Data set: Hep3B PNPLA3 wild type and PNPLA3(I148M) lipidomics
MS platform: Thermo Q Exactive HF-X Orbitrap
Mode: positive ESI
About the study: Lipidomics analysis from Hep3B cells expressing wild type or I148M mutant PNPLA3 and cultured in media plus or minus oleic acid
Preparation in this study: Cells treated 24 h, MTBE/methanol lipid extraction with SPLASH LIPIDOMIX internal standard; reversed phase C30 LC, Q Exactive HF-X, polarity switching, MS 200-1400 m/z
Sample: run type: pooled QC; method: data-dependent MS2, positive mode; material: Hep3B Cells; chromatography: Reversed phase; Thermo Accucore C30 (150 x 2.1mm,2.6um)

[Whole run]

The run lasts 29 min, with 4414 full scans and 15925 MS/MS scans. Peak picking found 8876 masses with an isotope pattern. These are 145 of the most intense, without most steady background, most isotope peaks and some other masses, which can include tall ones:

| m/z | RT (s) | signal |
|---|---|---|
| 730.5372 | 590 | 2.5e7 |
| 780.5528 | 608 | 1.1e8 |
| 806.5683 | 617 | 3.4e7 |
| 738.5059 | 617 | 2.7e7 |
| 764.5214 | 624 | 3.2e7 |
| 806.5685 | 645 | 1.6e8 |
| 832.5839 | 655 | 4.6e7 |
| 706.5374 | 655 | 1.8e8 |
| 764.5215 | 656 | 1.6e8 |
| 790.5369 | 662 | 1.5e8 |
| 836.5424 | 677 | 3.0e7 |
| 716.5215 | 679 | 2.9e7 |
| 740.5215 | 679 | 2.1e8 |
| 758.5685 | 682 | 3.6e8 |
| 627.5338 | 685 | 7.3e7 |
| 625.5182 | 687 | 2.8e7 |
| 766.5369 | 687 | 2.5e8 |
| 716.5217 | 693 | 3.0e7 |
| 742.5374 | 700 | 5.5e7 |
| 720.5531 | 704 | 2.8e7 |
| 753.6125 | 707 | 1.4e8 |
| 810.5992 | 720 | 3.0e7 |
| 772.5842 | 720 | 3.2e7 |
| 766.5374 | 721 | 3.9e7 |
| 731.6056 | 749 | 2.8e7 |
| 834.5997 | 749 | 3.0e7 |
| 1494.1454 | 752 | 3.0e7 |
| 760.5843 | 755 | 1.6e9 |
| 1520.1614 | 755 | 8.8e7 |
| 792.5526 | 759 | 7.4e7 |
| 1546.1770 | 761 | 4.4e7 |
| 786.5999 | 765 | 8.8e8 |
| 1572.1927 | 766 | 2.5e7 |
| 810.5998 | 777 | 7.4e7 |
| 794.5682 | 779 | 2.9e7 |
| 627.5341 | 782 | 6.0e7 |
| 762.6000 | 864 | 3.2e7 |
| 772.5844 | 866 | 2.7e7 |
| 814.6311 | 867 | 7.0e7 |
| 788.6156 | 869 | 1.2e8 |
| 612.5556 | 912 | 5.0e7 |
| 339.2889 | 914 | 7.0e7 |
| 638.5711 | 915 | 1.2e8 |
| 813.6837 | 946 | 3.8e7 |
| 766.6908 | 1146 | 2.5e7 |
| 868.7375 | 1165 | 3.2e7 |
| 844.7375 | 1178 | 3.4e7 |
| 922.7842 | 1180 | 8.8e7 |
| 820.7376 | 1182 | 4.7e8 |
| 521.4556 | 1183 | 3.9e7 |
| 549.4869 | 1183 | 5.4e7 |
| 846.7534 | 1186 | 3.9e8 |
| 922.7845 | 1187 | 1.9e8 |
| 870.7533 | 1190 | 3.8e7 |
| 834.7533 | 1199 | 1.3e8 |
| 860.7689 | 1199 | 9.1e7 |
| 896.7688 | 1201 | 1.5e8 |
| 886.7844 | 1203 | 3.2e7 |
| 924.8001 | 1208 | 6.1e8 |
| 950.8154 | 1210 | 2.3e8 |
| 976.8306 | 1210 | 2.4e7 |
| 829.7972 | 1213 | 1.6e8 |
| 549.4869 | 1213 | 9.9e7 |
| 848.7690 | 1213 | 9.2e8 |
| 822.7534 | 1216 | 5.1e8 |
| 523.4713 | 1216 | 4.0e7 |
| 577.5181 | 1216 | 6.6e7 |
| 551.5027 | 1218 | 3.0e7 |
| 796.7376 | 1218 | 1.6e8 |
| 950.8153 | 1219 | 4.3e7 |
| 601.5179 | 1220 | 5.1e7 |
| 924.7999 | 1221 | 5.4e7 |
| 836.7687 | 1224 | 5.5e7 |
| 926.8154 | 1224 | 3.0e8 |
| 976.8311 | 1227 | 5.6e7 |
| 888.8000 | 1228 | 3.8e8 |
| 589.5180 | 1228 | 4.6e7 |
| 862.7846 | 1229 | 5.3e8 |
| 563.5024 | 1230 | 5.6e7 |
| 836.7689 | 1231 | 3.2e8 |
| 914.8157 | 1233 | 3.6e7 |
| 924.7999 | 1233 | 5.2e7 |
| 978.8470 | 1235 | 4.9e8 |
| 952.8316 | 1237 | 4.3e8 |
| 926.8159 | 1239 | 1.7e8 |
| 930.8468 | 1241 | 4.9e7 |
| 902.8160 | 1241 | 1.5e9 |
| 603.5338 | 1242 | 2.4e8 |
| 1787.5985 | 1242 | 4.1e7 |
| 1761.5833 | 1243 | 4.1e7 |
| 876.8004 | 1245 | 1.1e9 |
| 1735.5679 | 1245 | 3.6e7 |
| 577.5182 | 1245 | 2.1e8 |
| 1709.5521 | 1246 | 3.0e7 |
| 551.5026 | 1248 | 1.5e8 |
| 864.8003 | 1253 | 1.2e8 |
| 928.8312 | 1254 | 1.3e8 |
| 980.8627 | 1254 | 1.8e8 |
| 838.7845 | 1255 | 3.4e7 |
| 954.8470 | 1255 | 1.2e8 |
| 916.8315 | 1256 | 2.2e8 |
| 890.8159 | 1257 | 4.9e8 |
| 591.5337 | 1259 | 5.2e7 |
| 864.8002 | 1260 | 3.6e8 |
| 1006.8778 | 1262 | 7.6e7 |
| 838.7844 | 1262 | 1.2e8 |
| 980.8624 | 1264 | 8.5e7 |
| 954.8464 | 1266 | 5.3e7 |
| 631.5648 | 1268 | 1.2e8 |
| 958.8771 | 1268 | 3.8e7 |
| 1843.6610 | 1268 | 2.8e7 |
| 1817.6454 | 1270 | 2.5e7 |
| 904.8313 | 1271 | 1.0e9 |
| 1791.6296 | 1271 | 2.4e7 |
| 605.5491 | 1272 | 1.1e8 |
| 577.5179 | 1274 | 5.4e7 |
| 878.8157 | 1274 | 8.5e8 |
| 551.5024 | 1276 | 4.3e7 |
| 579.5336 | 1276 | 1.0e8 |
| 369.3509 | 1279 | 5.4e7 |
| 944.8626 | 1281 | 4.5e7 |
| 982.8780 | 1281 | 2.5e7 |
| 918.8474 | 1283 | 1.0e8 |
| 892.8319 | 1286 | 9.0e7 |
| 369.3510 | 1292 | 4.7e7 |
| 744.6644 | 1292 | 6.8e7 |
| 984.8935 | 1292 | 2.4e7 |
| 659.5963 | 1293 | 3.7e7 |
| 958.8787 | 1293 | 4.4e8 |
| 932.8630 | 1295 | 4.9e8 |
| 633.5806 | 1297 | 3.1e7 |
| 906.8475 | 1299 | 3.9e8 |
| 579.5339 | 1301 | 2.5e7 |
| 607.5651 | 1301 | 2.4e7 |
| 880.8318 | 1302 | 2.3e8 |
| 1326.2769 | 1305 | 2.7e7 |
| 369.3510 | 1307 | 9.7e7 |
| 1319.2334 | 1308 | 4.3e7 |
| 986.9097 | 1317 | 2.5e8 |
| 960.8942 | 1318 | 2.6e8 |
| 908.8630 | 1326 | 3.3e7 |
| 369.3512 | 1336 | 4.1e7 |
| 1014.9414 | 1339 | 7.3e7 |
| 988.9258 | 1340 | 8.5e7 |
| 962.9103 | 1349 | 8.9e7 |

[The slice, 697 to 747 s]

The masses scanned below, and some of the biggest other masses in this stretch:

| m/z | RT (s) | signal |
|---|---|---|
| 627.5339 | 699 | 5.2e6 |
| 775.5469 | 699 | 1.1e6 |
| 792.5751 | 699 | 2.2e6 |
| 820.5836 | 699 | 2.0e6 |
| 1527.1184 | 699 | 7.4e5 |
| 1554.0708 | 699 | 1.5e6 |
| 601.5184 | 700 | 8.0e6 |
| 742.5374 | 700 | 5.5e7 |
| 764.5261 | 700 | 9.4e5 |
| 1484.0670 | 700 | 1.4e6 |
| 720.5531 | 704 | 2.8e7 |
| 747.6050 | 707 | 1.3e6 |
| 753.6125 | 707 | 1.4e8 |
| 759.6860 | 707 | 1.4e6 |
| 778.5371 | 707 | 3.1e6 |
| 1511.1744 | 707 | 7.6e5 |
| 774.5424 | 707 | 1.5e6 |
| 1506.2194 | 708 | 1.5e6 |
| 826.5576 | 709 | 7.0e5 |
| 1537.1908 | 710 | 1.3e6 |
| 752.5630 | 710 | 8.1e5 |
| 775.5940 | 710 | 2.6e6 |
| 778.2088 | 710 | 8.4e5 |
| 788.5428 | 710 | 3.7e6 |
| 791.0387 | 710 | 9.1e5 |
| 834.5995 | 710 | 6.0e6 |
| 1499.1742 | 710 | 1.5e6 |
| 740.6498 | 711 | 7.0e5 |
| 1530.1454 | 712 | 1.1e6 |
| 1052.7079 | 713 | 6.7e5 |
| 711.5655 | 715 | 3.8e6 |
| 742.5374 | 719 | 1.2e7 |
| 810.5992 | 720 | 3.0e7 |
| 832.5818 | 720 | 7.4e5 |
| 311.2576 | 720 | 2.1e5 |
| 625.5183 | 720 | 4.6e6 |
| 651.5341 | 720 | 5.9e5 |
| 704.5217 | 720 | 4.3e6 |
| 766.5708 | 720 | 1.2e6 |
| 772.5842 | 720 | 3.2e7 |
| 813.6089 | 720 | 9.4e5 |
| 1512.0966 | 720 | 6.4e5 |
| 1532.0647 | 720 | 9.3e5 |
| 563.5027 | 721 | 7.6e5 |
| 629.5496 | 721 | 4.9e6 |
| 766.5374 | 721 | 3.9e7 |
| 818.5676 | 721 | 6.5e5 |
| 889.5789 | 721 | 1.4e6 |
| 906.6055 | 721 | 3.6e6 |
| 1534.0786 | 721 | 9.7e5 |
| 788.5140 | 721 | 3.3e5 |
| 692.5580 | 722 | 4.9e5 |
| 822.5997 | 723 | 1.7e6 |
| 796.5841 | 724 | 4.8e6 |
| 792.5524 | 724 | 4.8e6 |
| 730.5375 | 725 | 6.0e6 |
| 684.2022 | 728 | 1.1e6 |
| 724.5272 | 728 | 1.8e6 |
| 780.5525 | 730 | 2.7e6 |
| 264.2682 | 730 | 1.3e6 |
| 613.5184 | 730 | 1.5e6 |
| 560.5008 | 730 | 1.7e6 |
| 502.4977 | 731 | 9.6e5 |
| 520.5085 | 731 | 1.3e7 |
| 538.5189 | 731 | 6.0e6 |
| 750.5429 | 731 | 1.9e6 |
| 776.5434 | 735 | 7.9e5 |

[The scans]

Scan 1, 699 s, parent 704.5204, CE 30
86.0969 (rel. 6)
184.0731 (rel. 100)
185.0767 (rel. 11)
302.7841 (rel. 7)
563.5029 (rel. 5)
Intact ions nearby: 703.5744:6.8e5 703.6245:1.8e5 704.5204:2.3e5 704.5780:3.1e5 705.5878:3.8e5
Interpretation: C38H75NO8P+; most likely C38H74NO8P as [M+H]+. No structure assigned. This scan alone may not settle the call. Estimated probability 0.90. The spectrum may be mixed.
Peak formulas, by exact mass: 86.0969 C5H12N+ | 184.0731 C5H15NO4P+

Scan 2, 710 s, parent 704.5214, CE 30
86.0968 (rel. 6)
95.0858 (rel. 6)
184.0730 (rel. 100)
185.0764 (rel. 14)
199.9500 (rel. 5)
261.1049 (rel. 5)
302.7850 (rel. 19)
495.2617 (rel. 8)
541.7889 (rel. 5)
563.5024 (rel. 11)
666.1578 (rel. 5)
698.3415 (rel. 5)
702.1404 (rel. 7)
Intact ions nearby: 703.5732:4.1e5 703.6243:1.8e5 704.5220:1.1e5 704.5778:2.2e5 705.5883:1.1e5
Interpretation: Composition C38H75NO8P+; not identified further. Estimated probability 0.98. Likely class: Glycerophospholipids.
Peak formulas, by exact mass: 86.0968 C5H12N+ | 95.0858 C7H11+ | 184.0730 C5H15NO4P+

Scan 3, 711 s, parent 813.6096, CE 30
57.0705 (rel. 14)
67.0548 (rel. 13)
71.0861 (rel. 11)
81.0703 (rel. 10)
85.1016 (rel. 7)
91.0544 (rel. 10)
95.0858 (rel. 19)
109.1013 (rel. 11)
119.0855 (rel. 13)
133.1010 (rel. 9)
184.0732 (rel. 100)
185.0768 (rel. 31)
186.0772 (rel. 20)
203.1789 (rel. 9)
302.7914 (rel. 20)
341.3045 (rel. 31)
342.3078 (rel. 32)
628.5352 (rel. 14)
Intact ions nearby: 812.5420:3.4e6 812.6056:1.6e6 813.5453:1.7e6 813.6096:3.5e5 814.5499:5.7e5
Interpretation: Ion formula probably C45H86N2O8P+. The spectrum may be mixed.
Peak formulas, by exact mass: 57.0705 C4H9+ | 67.0548 C5H7+ | 71.0861 C5H11+ | 81.0703 C6H9+ | 85.1016 C6H13+ | 91.0544 C7H7+ | 95.0858 C7H11+ | 109.1013 C8H13+ | 119.0855 C9H11+ | 133.1010 C10H13+ | 184.0732 C5H15NO4P+ | 203.1789 C15H23+

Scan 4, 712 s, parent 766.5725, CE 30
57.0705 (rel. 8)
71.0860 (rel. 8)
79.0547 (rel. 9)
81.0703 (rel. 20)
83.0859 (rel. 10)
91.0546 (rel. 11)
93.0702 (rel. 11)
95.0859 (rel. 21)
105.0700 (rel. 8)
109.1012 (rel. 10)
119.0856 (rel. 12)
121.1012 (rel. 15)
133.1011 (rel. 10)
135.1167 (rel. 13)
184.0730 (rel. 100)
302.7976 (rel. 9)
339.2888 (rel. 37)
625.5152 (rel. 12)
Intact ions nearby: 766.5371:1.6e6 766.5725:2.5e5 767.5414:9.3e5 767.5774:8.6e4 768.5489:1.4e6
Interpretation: Composition C44H81NO7P+; not identified further. Estimated probability 0.90.
Peak formulas, by exact mass: 57.0705 C4H9+ | 71.0860 C5H11+ | 79.0547 C6H7+ | 81.0703 C6H9+ | 83.0859 C6H11+ | 91.0546 C7H7+ | 93.0702 C7H9+ | 95.0859 C7H11+ | 105.0700 C8H9+ | 109.1012 C8H13+ | 119.0856 C9H11+ | 121.1012 C9H13+ | 133.1011 C10H13+ | 135.1167 C10H15+ | 184.0730 C5H15NO4P+

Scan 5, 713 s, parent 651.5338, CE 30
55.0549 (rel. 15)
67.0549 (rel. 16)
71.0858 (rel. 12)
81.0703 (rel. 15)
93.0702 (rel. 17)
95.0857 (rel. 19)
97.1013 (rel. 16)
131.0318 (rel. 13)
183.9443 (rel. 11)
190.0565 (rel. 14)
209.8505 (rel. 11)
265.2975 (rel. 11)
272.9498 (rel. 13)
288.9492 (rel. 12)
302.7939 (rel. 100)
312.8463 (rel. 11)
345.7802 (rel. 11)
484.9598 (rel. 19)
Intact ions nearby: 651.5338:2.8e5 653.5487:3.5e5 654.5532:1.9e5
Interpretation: Ion formula probably C43H71O4+. This scan alone may not settle the call. Much of the strong signal is not assigned to this ion.

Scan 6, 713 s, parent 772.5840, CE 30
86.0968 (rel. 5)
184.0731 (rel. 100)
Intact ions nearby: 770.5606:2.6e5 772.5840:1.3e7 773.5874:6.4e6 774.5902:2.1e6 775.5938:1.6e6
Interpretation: C43H83NO8P+; most likely C43H82NO8P as [M+H]+. No structure assigned. Estimated probability 0.99.
Peak formulas, by exact mass: 86.0968 C5H12N+ | 184.0731 C5H15NO4P+

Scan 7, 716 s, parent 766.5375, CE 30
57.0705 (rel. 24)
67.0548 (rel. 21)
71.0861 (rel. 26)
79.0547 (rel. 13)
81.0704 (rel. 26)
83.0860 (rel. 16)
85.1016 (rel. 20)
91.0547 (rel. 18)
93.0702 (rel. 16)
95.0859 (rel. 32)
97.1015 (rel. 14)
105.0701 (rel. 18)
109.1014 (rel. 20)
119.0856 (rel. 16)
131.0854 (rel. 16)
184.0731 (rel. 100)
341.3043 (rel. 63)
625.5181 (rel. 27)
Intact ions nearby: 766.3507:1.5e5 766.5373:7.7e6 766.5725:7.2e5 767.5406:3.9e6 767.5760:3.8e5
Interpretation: Composition C43H77NO8P+; not identified further. Estimated probability 1.00.
Peak formulas, by exact mass: 57.0705 C4H9+ | 67.0548 C5H7+ | 71.0861 C5H11+ | 79.0547 C6H7+ | 81.0704 C6H9+ | 83.0860 C6H11+ | 85.1016 C6H13+ | 91.0547 C7H7+ | 93.0702 C7H9+ | 95.0859 C7H11+ | 97.1015 C7H13+ | 105.0701 C8H9+ | 109.1014 C8H13+ | 119.0856 C9H11+ | 131.0854 C10H11+ | 184.0731 C5H15NO4P+

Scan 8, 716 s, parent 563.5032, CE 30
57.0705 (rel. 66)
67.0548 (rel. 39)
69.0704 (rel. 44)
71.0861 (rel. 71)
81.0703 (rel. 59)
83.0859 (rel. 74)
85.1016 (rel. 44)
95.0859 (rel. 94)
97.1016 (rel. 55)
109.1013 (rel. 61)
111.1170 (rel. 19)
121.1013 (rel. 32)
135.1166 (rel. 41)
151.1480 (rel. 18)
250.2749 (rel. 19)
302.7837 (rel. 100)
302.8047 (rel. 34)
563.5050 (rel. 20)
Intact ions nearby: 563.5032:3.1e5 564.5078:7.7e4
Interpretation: Composition C36H67O4+; not identified further. Estimated probability 1.00.
Peak formulas, by exact mass: 57.0705 C4H9+ | 67.0548 C5H7+ | 69.0704 C5H9+ | 71.0861 C5H11+ | 81.0703 C6H9+ | 83.0859 C6H11+ | 85.1016 C6H13+ | 95.0859 C7H11+ | 97.1016 C7H13+ | 109.1013 C8H13+ | 111.1170 C8H15+ | 121.1013 C9H13+ | 135.1166 C10H15+ | 151.1480 C11H19+ | 563.5050 precursor

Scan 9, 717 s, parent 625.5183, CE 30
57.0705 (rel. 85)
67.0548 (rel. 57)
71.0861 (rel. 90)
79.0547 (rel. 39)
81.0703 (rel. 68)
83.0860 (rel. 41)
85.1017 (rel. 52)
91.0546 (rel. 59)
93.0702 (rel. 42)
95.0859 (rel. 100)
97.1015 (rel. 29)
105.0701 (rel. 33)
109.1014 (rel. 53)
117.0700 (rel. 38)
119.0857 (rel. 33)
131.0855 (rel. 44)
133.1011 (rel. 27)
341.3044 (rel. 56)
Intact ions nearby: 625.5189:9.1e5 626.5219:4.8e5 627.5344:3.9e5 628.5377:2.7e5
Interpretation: C41H69O4+; most likely C41H70O5 as [M+H-H2O]+. No structure assigned. Estimated probability 0.88. Likely class: Glycerolipids.
Peak formulas, by exact mass: 57.0705 C4H9+ | 67.0548 C5H7+ | 71.0861 C5H11+ | 79.0547 C6H7+ | 81.0703 C6H9+ | 83.0860 C6H11+ | 85.1017 C6H13+ | 91.0546 C7H7+ | 93.0702 C7H9+ | 95.0859 C7H11+ | 97.1015 C7H13+ | 105.0701 C8H9+ | 109.1014 C8H13+ | 117.0700 C9H9+ | 119.0857 C9H11+ | 131.0855 C10H11+ | 133.1011 C10H13+

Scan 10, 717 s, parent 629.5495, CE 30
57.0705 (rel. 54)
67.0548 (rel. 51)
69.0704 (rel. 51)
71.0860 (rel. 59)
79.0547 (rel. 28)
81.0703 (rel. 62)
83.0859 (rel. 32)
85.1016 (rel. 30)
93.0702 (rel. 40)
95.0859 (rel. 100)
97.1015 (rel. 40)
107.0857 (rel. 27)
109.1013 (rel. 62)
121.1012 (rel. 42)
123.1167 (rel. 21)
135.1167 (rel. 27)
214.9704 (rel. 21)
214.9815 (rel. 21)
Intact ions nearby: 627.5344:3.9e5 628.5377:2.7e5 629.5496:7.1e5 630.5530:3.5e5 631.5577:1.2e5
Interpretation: Ion formula probably C41H73O4+. Estimated probability 0.74.
Peak formulas, by exact mass: 57.0705 C4H9+ | 67.0548 C5H7+ | 69.0704 C5H9+ | 71.0860 C5H11+ | 79.0547 C6H7+ | 81.0703 C6H9+ | 83.0859 C6H11+ | 85.1016 C6H13+ | 93.0702 C7H9+ | 95.0859 C7H11+ | 97.1015 C7H13+ | 107.0857 C8H11+ | 109.1013 C8H13+ | 121.1012 C9H13+ | 123.1167 C9H15+ | 135.1167 C10H15+

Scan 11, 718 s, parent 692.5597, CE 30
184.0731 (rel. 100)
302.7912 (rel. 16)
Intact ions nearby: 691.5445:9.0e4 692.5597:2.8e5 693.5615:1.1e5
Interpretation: [M+H]+ of PC O-30:0, C38H78NO7P (rule-based lipid annotation). Only the total of carbons and double bonds is known.
Peak formulas, by exact mass: 184.0731 C5H15NO4P+

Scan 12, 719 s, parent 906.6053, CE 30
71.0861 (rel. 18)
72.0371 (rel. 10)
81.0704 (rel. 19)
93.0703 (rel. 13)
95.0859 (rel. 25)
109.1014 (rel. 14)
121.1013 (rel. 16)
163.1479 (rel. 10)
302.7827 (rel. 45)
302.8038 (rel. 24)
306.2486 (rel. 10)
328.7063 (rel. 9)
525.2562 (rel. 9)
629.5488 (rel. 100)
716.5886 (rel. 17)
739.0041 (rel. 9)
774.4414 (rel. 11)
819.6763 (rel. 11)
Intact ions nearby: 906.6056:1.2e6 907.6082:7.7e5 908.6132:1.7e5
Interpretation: Lipid: PI 38:3 (C47H85O13P, [M+NH4]+). Only the total of carbons and double bonds is known.
Peak formulas, by exact mass: 71.0861 C5H11+ | 81.0704 C6H9+ | 93.0703 C7H9+ | 95.0859 C7H11+ | 109.1014 C8H13+ | 121.1013 C9H13+ | 163.1479 C12H19+ | 716.5886 C45H81O4P+•

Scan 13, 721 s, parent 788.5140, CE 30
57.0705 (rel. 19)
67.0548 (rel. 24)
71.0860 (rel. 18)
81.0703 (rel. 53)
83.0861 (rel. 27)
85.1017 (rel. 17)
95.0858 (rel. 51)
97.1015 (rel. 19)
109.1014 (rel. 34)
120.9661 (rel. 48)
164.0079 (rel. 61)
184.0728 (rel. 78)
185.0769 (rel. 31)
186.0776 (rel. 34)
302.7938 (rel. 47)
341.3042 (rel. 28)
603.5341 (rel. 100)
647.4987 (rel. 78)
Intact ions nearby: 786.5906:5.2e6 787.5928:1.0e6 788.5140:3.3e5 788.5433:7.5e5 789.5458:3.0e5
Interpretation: Neutral losses: C2H8NO4P to 647.4987. No formula scored well. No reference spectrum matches. The spectrum may be mixed.

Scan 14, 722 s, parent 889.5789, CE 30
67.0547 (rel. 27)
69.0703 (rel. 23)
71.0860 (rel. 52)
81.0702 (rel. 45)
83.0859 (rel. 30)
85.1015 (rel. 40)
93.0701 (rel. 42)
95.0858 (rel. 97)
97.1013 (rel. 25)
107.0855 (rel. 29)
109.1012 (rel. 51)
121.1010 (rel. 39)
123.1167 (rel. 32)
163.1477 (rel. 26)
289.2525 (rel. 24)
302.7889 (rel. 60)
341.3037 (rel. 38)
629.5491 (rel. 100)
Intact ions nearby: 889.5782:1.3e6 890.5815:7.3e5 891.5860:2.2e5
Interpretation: Ion formula probably C47H86O13P+. Estimated probability 0.57.
Peak formulas, by exact mass: 67.0547 C5H7+ | 69.0703 C5H9+ | 71.0860 C5H11+ | 81.0702 C6H9+ | 83.0859 C6H11+ | 85.1015 C6H13+ | 93.0701 C7H9+ | 95.0858 C7H11+ | 97.1013 C7H13+ | 107.0855 C8H11+ | 109.1012 C8H13+ | 121.1010 C9H13+ | 123.1167 C9H15+ | 163.1477 C12H19+ | 289.2525 C20H33O+

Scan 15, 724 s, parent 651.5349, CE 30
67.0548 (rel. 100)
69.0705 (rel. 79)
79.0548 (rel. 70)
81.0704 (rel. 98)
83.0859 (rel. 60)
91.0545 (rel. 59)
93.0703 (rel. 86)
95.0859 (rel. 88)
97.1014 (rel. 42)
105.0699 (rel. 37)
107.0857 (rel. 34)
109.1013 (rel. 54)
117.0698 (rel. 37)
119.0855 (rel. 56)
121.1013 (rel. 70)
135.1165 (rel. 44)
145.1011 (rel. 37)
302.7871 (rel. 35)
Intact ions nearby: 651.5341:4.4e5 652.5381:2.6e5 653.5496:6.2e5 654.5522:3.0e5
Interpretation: Ion formula probably C43H71O4+.
Peak formulas, by exact mass: 67.0548 C5H7+ | 69.0705 C5H9+ | 79.0548 C6H7+ | 81.0704 C6H9+ | 83.0859 C6H11+ | 91.0545 C7H7+ | 93.0703 C7H9+ | 95.0859 C7H11+ | 97.1014 C7H13+ | 105.0699 C8H9+ | 107.0857 C8H11+ | 109.1013 C8H13+ | 117.0698 C9H9+ | 119.0855 C9H11+ | 121.1013 C9H13+ | 135.1165 C10H15+ | 145.1011 C11H13+

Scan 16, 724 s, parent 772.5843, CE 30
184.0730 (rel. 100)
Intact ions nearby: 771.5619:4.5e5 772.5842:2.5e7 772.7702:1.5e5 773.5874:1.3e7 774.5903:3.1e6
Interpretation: C43H83NO8P+; most likely C43H82NO8P as [M+H]+. No structure assigned. Estimated probability 0.99.
Peak formulas, by exact mass: 184.0730 C5H15NO4P+

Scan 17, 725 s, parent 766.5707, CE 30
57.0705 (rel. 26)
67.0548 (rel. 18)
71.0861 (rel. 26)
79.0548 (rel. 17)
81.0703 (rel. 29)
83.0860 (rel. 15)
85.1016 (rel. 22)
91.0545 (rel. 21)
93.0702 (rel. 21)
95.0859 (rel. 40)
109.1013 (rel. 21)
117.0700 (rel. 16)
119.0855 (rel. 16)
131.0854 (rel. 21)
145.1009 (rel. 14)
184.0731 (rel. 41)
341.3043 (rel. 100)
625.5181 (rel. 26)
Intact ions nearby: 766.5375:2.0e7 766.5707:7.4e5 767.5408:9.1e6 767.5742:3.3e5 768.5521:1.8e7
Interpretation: No formula scored well. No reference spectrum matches. The spectrum may be mixed.

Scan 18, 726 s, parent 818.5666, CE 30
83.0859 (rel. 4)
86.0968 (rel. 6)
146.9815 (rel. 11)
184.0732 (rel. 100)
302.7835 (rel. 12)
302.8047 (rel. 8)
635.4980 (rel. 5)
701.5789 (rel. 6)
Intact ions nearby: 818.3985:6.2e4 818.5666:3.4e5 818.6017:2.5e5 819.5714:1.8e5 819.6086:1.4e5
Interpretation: Composition C45H82NNaO8P+; not identified further. Another ion of the same compound would help confirm this. Estimated probability 0.98.
Peak formulas, by exact mass: 83.0859 C6H11+ | 86.0968 C5H12N+ | 146.9815 C2H5NaO4P+

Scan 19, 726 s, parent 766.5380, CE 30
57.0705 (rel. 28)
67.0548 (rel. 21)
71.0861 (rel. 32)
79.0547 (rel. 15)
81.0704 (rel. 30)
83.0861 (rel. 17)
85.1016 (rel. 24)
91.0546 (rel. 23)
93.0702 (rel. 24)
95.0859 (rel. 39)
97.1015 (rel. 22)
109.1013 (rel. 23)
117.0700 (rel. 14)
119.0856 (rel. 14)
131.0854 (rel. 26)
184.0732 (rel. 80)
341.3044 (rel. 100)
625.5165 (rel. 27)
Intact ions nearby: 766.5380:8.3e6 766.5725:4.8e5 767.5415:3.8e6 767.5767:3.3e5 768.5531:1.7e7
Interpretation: Composition C43H77NO8P+; not identified further. Estimated probability 1.00.
Peak formulas, by exact mass: 57.0705 C4H9+ | 67.0548 C5H7+ | 71.0861 C5H11+ | 79.0547 C6H7+ | 81.0704 C6H9+ | 83.0861 C6H11+ | 85.1016 C6H13+ | 91.0546 C7H7+ | 93.0702 C7H9+ | 95.0859 C7H11+ | 97.1015 C7H13+ | 109.1013 C8H13+ | 117.0700 C9H9+ | 119.0856 C9H11+ | 131.0854 C10H11+ | 184.0732 C5H15NO4P+

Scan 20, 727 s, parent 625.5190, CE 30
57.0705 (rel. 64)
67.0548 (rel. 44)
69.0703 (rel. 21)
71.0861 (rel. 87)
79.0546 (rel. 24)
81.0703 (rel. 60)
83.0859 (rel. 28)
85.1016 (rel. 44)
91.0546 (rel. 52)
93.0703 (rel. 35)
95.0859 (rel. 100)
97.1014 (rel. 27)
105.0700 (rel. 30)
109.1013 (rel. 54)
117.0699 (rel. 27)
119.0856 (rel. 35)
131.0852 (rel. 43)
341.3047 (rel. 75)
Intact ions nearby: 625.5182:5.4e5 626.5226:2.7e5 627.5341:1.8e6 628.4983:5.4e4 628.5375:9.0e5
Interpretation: C41H69O4+; most likely C41H70O5 as [M+H-H2O]+. No structure assigned. Estimated probability 0.83.
Peak formulas, by exact mass: 57.0705 C4H9+ | 67.0548 C5H7+ | 69.0703 C5H9+ | 71.0861 C5H11+ | 79.0546 C6H7+ | 81.0703 C6H9+ | 83.0859 C6H11+ | 85.1016 C6H13+ | 91.0546 C7H7+ | 93.0703 C7H9+ | 95.0859 C7H11+ | 97.1014 C7H13+ | 105.0700 C8H9+ | 109.1013 C8H13+ | 117.0699 C9H9+ | 119.0856 C9H11+ | 131.0852 C10H11+

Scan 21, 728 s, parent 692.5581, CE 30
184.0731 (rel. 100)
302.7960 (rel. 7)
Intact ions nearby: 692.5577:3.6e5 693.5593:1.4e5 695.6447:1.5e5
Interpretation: Lipid: PC O-30:0 (C38H78NO7P, [M+H]+).
Peak formulas, by exact mass: 184.0731 C5H15NO4P+

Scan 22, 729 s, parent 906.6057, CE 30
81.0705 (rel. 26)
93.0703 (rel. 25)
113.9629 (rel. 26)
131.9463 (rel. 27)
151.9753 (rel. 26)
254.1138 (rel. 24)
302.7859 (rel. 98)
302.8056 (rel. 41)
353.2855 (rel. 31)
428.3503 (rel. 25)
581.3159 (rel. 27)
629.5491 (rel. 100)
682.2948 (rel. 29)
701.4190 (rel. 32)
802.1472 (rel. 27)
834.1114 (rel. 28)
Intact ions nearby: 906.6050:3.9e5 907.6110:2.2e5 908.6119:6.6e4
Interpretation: Lipid: PI 38:3 (C47H85O13P, [M+NH4]+). Only the total of carbons and double bonds is known.
Peak formulas, by exact mass: 81.0705 C6H9+ | 93.0703 C7H9+ | 151.9753 C2H3NO5P+ | 353.2855 C25H37O+

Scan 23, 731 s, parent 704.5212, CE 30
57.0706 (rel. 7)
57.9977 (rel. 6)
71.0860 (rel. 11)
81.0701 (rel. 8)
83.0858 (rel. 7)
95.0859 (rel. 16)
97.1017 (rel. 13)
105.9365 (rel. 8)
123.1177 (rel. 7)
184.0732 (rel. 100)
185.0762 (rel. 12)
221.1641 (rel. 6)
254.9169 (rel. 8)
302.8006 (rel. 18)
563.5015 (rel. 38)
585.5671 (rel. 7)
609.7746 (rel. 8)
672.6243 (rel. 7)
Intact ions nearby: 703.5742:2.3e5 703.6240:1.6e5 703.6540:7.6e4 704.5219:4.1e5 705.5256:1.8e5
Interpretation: Composition C38H75NO8P+; not identified further. Estimated probability 1.00.
Peak formulas, by exact mass: 57.0706 C4H9+ | 71.0860 C5H11+ | 81.0701 C6H9+ | 83.0858 C6H11+ | 95.0859 C7H11+ | 97.1017 C7H13+ | 123.1177 C9H15+ | 184.0732 C5H15NO4P+

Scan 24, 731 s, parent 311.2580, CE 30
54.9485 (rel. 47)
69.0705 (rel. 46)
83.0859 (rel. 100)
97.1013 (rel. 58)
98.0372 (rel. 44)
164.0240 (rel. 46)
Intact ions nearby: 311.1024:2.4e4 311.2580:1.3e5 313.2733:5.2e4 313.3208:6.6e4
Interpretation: Composition C19H35O3+; not identified further. May be an in-source fragment. Estimated probability 0.95.
Peak formulas, by exact mass: 69.0705 C5H9+ | 83.0859 C6H11+ | 97.1013 C7H13+

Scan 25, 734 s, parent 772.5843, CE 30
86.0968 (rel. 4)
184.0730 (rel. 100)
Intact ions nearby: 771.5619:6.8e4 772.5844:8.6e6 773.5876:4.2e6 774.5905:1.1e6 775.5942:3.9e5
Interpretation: C43H83NO8P+; most likely C43H82NO8P as [M+H]+. No structure assigned. Estimated probability 0.99.
Peak formulas, by exact mass: 86.0968 C5H12N+ | 184.0730 C5H15NO4P+

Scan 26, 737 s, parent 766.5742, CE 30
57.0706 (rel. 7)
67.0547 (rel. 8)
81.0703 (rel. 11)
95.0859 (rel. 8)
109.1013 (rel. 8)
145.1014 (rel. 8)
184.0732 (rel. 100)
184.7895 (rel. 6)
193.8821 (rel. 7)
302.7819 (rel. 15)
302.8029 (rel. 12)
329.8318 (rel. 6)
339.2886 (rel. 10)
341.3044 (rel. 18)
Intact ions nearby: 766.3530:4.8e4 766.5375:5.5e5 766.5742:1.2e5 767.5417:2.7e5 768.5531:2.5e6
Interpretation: Ion formula probably C44H81NO7P+. Estimated probability 0.74. The spectrum may be mixed.
Peak formulas, by exact mass: 57.0706 C4H9+ | 67.0547 C5H7+ | 81.0703 C6H9+ | 95.0859 C7H11+ | 109.1013 C8H13+ | 145.1014 C11H13+ | 184.0732 C5H15NO4P+

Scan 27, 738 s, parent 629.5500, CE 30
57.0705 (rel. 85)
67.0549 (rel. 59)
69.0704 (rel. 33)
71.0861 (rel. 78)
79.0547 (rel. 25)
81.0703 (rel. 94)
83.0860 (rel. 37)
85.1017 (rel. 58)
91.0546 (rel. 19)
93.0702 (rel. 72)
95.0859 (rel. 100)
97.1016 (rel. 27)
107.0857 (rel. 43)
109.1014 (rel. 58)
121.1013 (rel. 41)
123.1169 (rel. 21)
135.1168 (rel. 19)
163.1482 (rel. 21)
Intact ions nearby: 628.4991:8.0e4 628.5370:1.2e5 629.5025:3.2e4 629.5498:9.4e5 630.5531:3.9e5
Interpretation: Ion formula probably C41H73O4+. Estimated probability 0.74.
Peak formulas, by exact mass: 57.0705 C4H9+ | 67.0549 C5H7+ | 69.0704 C5H9+ | 71.0861 C5H11+ | 79.0547 C6H7+ | 81.0703 C6H9+ | 83.0860 C6H11+ | 85.1017 C6H13+ | 91.0546 C7H7+ | 93.0702 C7H9+ | 95.0859 C7H11+ | 97.1016 C7H13+ | 107.0857 C8H11+ | 109.1014 C8H13+ | 121.1013 C9H13+ | 123.1169 C9H15+ | 135.1168 C10H15+ | 163.1482 C12H19+

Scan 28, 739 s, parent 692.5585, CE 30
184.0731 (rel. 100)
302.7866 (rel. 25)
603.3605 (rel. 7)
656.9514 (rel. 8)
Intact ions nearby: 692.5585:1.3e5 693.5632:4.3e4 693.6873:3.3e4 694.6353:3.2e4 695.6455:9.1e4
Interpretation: Probably LPC 30:0, C38H78NO7P, as [M+H]+. Estimated probability 0.72.
Peak formulas, by exact mass: 184.0731 C5H15NO4P+

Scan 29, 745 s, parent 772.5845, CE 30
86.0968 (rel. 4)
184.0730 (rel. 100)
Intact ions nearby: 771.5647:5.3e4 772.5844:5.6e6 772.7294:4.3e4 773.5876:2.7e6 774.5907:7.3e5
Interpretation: C43H83NO8P+; most likely C43H82NO8P as [M+H]+. No structure assigned. Estimated probability 0.99.
Peak formulas, by exact mass: 86.0968 C5H12N+ | 184.0730 C5H15NO4P+

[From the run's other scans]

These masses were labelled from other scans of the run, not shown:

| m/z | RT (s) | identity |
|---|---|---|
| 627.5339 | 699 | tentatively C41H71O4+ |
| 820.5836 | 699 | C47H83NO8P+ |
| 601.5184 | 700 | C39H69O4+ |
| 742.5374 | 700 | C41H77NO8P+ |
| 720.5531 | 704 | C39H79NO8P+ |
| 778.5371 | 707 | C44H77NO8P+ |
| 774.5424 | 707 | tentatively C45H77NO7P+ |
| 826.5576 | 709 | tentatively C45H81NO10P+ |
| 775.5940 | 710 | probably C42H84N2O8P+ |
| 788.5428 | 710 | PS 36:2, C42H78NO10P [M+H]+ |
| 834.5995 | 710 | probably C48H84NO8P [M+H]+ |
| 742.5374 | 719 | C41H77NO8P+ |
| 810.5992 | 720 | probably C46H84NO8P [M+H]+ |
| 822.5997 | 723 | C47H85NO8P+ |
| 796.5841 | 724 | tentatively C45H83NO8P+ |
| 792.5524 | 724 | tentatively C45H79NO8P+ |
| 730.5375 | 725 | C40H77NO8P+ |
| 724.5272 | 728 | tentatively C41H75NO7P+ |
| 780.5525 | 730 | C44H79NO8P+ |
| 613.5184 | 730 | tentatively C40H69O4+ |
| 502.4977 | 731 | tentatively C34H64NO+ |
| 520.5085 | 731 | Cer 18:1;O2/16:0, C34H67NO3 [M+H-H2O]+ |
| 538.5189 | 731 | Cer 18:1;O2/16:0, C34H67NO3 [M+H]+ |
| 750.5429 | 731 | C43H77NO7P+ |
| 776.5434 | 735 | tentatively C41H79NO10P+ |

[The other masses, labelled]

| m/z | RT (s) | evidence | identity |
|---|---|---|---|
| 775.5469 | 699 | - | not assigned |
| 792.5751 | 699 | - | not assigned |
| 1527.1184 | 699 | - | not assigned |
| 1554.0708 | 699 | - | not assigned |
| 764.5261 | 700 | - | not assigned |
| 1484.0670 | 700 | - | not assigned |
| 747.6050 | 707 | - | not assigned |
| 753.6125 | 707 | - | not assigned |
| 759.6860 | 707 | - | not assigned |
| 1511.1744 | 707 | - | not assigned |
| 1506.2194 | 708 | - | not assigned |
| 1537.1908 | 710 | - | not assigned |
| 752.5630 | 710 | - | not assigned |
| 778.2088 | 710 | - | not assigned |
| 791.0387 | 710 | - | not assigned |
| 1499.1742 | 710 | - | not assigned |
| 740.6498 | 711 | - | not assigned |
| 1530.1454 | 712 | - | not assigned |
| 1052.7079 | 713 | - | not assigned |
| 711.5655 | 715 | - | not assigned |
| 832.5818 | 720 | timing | probably [M+Na]+ of the molecule that gives 810.5992 (C46H84NO8P) |
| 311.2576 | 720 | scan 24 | probably C19H35O3+ |
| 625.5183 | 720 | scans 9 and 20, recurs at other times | probably C41H70O5 [M+H-H2O]+ (perhaps background, or a peak's tail) |
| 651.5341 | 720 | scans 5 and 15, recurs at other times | tentatively C43H71O4+ (the spectrum may be mixed) (perhaps background, or a peak's tail) |
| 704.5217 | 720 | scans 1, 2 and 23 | probably C38H74NO8P [M+H]+ (the spectrum may be mixed) |
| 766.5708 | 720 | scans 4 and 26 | C44H81NO7P+ |
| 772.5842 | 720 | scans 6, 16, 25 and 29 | probably C43H82NO8P [M+H]+ |
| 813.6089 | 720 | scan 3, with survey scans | probably an isotope peak of 810.5992, and not the ion that its scan alone suggests |
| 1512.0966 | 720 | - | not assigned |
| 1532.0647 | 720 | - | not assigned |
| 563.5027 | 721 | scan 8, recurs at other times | C36H67O4+ (perhaps background, or a peak's tail) |
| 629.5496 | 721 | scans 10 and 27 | tentatively C41H73O4+ |
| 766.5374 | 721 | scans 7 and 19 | C43H77NO8P+ |
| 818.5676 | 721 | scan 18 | probably C45H82NNaO8P+ |
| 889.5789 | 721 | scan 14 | tentatively C47H86O13P+ |
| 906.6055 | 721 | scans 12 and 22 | PI 38:3, C47H85O13P [M+NH4]+ |
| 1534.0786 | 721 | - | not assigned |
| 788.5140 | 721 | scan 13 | not assigned |
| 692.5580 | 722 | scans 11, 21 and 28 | PC O-30:0, C38H78NO7P [M+H]+ |
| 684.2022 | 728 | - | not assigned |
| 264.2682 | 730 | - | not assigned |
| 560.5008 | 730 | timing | probably [M+Na]+ of the molecule that gives 538.5189 (Cer 18:1;O2/16:0) |

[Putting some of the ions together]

- At 720 s, 2 masses probably come from one molecule, C46H84NO8P: 810.5992 [M+H]+ and 832.5818 [M+Na]+.
- At 731 s, 2 masses probably come from one molecule, Cer 18:1;O2/16:0 (C34H67NO3): 538.5189 [M+H]+ and 560.5008 [M+Na]+.